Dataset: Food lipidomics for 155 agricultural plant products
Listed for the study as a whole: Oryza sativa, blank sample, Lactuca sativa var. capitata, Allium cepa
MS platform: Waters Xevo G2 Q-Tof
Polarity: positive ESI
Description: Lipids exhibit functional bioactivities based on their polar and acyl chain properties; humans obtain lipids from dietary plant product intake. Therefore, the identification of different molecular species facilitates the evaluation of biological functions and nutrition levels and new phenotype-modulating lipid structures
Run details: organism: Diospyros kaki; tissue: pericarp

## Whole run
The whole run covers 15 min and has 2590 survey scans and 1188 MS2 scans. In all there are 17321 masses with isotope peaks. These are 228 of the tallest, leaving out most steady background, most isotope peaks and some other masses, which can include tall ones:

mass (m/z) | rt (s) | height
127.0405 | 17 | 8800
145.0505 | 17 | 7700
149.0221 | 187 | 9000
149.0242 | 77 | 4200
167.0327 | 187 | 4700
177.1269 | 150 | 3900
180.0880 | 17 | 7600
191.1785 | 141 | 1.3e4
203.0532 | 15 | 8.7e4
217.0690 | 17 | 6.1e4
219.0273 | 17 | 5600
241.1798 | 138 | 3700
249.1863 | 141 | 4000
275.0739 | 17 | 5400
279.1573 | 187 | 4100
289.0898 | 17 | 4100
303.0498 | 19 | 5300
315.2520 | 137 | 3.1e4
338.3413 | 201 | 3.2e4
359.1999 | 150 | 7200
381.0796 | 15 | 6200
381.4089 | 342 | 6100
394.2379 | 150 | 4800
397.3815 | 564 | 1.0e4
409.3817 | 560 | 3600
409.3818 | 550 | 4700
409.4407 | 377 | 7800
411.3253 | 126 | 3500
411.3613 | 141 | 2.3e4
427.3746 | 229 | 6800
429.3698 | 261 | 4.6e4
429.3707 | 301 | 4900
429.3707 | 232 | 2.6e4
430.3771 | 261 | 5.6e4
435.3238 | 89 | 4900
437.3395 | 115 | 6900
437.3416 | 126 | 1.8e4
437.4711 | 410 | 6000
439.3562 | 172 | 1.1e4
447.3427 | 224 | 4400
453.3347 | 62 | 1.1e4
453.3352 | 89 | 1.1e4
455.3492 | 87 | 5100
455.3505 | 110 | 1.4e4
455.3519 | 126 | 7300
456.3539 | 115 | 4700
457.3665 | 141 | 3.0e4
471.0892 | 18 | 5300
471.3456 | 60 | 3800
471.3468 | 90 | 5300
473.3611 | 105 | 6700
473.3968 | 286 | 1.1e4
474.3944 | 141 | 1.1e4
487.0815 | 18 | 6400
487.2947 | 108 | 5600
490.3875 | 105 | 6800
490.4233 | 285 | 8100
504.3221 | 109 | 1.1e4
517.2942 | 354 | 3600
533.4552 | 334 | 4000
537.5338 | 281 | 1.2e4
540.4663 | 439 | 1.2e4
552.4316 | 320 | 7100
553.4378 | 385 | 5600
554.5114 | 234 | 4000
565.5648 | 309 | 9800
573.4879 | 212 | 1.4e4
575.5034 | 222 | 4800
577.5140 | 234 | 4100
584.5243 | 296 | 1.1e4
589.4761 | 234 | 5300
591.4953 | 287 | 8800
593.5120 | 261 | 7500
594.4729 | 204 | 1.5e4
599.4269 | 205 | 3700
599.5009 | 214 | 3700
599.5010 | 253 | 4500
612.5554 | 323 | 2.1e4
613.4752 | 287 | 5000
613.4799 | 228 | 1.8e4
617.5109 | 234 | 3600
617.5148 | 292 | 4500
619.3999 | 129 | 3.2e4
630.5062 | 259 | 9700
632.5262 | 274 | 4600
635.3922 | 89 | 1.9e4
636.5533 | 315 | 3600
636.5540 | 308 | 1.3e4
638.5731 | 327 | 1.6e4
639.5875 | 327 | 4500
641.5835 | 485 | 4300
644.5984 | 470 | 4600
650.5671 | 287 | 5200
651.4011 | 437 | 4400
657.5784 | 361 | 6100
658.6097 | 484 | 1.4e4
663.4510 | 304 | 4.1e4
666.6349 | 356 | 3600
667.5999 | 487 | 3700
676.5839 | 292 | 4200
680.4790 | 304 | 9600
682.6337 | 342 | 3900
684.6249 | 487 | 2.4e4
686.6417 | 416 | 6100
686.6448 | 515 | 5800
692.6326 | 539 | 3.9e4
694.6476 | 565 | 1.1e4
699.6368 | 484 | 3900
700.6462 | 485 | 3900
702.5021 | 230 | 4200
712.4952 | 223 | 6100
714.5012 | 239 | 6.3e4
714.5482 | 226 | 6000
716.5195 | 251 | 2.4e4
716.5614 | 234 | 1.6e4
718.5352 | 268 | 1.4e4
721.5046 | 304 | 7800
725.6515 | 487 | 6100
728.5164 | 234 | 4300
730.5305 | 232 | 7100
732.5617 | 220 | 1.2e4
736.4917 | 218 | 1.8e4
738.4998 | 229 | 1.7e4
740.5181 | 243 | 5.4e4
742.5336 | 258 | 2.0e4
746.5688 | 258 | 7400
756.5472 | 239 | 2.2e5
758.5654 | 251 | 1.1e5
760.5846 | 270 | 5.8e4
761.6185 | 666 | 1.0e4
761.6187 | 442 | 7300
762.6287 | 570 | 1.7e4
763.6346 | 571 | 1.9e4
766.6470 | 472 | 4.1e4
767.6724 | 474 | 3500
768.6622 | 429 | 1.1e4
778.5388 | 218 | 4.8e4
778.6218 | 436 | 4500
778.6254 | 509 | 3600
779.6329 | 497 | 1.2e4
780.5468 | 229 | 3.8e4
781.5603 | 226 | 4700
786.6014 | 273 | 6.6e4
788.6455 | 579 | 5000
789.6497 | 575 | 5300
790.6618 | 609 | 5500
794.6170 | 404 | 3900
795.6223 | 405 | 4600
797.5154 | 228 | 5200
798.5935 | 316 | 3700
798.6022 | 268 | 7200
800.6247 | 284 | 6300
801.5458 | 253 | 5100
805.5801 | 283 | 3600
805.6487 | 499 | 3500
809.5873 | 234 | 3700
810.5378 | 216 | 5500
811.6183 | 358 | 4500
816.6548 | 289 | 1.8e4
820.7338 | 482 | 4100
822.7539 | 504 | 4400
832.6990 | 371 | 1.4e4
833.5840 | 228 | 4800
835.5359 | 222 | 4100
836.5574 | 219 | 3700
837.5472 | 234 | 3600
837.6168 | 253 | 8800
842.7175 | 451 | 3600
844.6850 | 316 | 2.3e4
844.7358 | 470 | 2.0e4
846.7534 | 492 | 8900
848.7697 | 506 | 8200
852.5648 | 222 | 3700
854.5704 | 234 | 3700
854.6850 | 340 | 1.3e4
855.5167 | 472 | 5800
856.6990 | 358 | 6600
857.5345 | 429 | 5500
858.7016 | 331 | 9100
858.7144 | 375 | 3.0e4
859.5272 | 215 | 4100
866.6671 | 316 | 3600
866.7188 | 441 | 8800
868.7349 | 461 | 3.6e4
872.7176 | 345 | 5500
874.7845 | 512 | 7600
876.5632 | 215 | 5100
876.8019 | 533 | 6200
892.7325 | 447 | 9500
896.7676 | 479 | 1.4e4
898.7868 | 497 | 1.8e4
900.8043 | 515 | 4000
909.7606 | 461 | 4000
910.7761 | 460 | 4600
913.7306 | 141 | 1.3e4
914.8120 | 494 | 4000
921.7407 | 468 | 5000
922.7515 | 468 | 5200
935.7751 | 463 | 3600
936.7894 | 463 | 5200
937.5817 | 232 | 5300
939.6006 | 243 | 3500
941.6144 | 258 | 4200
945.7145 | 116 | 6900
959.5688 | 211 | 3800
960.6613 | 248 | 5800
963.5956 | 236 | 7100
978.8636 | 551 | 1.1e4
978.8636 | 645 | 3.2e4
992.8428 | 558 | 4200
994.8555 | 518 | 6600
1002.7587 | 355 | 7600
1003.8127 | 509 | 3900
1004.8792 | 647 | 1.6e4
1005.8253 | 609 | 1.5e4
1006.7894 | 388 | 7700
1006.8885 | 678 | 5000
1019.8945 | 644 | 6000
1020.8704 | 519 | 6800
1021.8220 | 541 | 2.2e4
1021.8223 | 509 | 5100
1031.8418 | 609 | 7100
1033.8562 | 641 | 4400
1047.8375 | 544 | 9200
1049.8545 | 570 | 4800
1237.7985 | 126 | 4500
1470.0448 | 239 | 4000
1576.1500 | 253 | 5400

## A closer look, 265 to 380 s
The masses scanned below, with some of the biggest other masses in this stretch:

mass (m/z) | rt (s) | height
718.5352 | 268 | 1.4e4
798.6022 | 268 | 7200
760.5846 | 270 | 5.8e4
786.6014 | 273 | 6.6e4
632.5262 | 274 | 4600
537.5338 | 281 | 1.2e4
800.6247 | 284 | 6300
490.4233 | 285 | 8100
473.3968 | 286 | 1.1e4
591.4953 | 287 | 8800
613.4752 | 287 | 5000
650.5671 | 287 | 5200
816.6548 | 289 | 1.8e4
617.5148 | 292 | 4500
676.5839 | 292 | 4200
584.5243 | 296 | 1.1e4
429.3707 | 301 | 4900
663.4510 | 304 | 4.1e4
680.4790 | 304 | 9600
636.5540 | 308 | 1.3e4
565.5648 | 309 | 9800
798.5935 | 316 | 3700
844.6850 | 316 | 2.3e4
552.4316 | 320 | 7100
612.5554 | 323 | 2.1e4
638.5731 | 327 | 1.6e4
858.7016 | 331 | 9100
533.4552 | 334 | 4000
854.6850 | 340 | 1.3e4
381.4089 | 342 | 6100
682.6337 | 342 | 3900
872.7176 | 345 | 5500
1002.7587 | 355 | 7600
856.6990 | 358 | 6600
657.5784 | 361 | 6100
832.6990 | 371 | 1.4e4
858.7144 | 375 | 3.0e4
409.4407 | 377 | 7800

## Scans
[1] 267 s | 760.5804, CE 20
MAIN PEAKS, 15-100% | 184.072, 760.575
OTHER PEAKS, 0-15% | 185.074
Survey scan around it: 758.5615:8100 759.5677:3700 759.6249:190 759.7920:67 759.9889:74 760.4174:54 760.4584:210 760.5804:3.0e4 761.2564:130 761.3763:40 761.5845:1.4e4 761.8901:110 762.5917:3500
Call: C42H83NO8P+; most likely C42H82NO8P as [M+H]+. No structure assigned. Class: Glycerophospholipids. A better scan would help confirm this.
Fragment ions: m/z 184.072 C5H15NO4P+

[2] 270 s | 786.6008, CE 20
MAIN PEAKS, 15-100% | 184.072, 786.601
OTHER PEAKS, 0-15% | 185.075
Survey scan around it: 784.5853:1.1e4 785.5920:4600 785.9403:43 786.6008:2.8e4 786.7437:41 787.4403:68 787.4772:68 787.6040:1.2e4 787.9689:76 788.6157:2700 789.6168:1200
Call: Tentative composition C44H85NO8P+.
Fragment ions: m/z 786.601 precursor | m/z 184.072 C5H15NO4P+

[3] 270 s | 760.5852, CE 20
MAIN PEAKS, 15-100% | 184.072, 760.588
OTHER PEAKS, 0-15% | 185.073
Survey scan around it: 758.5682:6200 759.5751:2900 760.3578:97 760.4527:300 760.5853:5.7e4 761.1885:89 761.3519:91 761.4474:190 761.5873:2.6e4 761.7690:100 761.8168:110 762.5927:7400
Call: C42H83NO8P+; most likely C42H82NO8P as [M+H]+. No structure assigned.
Fragment ions: m/z 760.588 precursor | m/z 184.072 C5H15NO4P+

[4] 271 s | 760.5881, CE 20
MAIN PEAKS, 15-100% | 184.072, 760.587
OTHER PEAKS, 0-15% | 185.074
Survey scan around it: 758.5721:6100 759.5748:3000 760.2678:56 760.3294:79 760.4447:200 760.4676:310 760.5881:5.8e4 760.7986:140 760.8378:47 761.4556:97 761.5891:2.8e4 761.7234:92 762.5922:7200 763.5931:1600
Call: Likely the lipid PC 34:1 (C42H82NO8P, [M+H]+). A better scan would help confirm this.
Fragment ions: m/z 760.587 precursor | m/z 184.072 C5H15NO4P+

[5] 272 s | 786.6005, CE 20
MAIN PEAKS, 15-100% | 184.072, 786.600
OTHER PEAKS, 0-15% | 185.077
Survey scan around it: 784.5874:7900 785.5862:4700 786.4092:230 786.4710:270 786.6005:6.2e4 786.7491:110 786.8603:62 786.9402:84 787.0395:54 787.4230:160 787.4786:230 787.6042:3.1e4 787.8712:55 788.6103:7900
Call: Tentative composition C44H85NO8P+. A better scan would help confirm this.
Fragment ions: m/z 786.600 precursor | m/z 184.072 C5H15NO4P+

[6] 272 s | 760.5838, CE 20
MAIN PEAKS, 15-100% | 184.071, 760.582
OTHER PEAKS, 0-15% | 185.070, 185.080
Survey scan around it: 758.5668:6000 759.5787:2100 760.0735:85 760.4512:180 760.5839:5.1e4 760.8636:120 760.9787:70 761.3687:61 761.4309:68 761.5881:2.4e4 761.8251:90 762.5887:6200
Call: Tentative composition C42H83NO8P+. Class: Glycerophospholipids.

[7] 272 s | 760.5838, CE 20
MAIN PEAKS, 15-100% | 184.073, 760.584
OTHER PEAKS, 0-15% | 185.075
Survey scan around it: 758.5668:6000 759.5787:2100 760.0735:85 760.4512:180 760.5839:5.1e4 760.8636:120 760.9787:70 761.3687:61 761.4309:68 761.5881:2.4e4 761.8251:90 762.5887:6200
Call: Likely the lipid PC 34:1 (C42H82NO8P, [M+H]+).
Fragment ions: m/z 760.584 precursor | m/z 184.073 C5H15NO4P+

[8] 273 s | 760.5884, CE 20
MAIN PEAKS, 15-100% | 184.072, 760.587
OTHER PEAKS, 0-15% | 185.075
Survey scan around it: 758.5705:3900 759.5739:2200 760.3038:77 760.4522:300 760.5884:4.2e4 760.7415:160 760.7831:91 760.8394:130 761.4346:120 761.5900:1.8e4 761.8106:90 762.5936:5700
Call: Likely the lipid PC 34:1 (C42H82NO8P, [M+H]+). A better scan would help confirm this.
Fragment ions: m/z 760.587 precursor | m/z 184.072 C5H15NO4P+

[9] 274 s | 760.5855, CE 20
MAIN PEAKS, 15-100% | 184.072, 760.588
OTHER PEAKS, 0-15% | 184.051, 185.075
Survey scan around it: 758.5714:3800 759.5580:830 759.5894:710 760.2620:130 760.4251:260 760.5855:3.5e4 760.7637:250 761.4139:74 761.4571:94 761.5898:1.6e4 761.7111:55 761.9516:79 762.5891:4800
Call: Likely the lipid PC 34:1 (C42H82NO8P, [M+H]+).
Fragment ions: m/z 760.588 precursor | m/z 184.072 C5H15NO4P+

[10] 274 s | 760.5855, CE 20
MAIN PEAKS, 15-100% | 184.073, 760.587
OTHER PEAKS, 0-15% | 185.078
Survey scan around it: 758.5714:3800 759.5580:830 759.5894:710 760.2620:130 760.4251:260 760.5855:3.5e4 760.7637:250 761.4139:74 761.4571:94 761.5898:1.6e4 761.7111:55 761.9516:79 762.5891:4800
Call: C42H83NO8P+; most likely C42H82NO8P as [M+H]+. No structure assigned. Class: Glycerophospholipids.
Fragment ions: m/z 760.587 precursor | m/z 184.073 C5H15NO4P+

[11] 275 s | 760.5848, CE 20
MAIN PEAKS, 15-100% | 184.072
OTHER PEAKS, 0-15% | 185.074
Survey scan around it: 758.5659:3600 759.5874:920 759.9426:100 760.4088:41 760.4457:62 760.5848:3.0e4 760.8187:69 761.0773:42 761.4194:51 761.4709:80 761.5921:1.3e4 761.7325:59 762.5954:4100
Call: Likely the lipid PC 34:1 (C42H82NO8P, [M+H]+).
Fragment ions: m/z 184.072 C5H15NO4P+

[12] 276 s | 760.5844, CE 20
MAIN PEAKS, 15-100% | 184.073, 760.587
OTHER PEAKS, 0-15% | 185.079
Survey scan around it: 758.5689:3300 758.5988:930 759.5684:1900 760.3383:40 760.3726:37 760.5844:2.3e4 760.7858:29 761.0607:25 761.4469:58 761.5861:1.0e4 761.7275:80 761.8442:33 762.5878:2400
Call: Likely the lipid PC 34:1 (C42H82NO8P, [M+H]+). A better scan would help confirm this.
Fragment ions: m/z 760.587 precursor | m/z 185.079 C9H13O4+ | m/z 184.073 C5H15NO4P+

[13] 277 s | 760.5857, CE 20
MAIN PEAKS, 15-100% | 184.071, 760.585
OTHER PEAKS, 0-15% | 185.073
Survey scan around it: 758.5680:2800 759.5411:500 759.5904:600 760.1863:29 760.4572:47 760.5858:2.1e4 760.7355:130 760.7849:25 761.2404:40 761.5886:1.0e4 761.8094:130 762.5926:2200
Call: C42H83NO8P+; most likely C42H82NO8P as [M+H]+. No structure assigned. Class: Glycerophospholipids.
Fragment ions: m/z 760.585 precursor | m/z 184.071 C5H15NO4P+

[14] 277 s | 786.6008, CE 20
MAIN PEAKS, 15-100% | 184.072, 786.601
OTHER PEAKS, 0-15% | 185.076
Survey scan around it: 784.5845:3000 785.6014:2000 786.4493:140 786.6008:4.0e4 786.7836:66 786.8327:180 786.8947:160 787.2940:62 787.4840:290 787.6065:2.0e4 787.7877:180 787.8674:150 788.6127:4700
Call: Tentative composition C44H85NO8P+. Class: Glycerophospholipids.
Fragment ions: m/z 786.601 precursor | m/z 184.072 C5H15NO4P+

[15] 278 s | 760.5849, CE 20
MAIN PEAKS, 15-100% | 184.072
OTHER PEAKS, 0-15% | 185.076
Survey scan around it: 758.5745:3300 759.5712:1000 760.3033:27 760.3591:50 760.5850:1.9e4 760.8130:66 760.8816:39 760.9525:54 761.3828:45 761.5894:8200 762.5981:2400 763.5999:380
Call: C42H83NO8P+; most likely C42H82NO8P as [M+H]+. No structure assigned.
Fragment ions: m/z 184.072 C5H15NO4P+

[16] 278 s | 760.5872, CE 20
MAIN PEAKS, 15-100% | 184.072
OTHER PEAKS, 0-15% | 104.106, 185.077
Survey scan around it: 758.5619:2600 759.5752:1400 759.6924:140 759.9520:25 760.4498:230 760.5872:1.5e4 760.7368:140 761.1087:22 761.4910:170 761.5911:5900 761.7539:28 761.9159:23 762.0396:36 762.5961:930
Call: Likely the lipid PC 34:1 (C42H82NO8P, [M+H]+).
Fragment ions: m/z 184.072 C5H15NO4P+ | m/z 104.106 C5H14NO+

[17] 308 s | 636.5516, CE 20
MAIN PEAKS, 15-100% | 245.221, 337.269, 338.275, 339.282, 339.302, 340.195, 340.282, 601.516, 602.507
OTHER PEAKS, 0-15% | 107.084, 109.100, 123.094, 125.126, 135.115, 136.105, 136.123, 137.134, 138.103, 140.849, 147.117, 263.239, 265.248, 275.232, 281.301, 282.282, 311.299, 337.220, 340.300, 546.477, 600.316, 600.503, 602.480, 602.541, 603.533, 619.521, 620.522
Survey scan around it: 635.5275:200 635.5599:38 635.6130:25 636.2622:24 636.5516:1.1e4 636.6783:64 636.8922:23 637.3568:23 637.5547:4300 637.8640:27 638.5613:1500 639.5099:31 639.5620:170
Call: Tentative composition C39H74NO5+. Much of the strong signal is not assigned to this ion.

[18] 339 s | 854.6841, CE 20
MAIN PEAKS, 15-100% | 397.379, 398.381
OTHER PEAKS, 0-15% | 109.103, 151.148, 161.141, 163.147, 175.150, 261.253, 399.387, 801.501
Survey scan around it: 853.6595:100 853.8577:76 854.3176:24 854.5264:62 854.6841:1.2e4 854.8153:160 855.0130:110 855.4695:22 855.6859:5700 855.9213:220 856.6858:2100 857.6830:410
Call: Ion formula C53H92NO7+; adduct and structure open.
Fragment ions: m/z 397.379 C29H49+ | m/z 175.150 C13H19+ | m/z 151.148 C11H19+

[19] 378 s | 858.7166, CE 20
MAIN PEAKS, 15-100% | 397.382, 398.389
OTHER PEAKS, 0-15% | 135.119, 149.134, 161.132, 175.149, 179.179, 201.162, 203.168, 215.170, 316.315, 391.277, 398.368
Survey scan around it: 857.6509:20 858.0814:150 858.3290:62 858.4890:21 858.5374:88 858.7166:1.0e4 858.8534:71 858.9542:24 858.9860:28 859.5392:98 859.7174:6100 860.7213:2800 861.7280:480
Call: Likely Sitoindoside II, CCCCCCCCC=CCCCCCCCC(=O)OCC1OC(OC2CCC3(C)C(=CCC4C3CCC3(C)C(C(C)CCC(CC)C(C)C)CCC43)C2)C(O)C(O)C1O or a close isomer (C53H92O7, [M+NH4]+).
Fragment ions: m/z 397.382 C29H49+ | m/z 175.149 C13H19+ | m/z 161.132 C12H17+
Possible structures for C53H92O7 [M+NH4]+ (probability): Sitoindoside II, CCCCCCCCC=CCCCCCCCC(=O)OCC1OC(OC2CCC3(C)C(=CCC4C3CCC3(C)C(C(C)CCC(CC)C(C)C)CCC43)C2)C(O)C(O)C1O (0.43) | CCCCCCCCCC=CCCCCCCCC(=O)OCC1OC(OC2CCC3(C)C(=CCC4C3CCC3(C)C(C(C)CCC(C)C(C)C)CCC43)C2)C(O)C(O)C1O (0.04) | CCCCCCCCCCCCCCCCCCC(=O)OCC1OC(OC2CCC3(C)C(=CCC4C3CCC3(C)C(C(C)C=CC(C)C(C)C)CCC43)C2)C(O)C(O)C1O (0.03) | something else (0.50)

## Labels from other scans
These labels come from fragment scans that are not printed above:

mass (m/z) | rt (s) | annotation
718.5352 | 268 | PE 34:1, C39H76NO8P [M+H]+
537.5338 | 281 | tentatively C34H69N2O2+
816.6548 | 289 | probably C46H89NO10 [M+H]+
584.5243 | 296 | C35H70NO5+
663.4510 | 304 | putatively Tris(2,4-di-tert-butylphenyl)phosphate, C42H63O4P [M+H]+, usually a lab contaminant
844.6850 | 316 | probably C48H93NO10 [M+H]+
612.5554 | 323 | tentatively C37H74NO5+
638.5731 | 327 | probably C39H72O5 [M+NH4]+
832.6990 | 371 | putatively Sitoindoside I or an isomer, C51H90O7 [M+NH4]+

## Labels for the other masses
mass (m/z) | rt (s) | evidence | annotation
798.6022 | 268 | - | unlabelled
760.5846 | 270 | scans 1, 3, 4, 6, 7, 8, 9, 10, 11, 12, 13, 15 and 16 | likely PC 34:1, C42H82NO8P [M+H]+
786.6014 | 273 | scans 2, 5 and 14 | tentatively C44H85NO8P+
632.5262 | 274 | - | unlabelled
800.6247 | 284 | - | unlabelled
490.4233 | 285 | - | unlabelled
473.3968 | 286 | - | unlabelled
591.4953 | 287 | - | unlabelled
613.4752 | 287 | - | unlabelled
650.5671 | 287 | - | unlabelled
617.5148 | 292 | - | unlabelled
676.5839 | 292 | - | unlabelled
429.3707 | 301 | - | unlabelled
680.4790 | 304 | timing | probably [M+NH4]+ of the molecule that gives 663.4510 (putatively Tris(2,4-di-tert-butylphenyl)phosphate), usually a lab contaminant
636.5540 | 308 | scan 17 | tentatively C39H74NO5+ (the spectrum may be mixed)
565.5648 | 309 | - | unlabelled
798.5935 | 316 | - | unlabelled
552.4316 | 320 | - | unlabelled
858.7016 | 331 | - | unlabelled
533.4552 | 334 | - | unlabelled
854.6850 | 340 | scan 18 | C53H92NO7+
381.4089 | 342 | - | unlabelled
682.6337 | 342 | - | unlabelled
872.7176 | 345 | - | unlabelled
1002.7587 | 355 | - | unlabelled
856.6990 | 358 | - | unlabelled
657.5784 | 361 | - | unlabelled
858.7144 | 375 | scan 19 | likely Sitoindoside II or an isomer, C53H92O7 [M+NH4]+
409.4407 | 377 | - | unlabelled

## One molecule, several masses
- At 304 s, 2 masses probably come from one molecule, putatively Tris(2,4-di-tert-butylphenyl)phosphate (C42H63O4P), usually a lab contaminant: 663.4510 [M+H]+ and 680.4790 [M+NH4]+.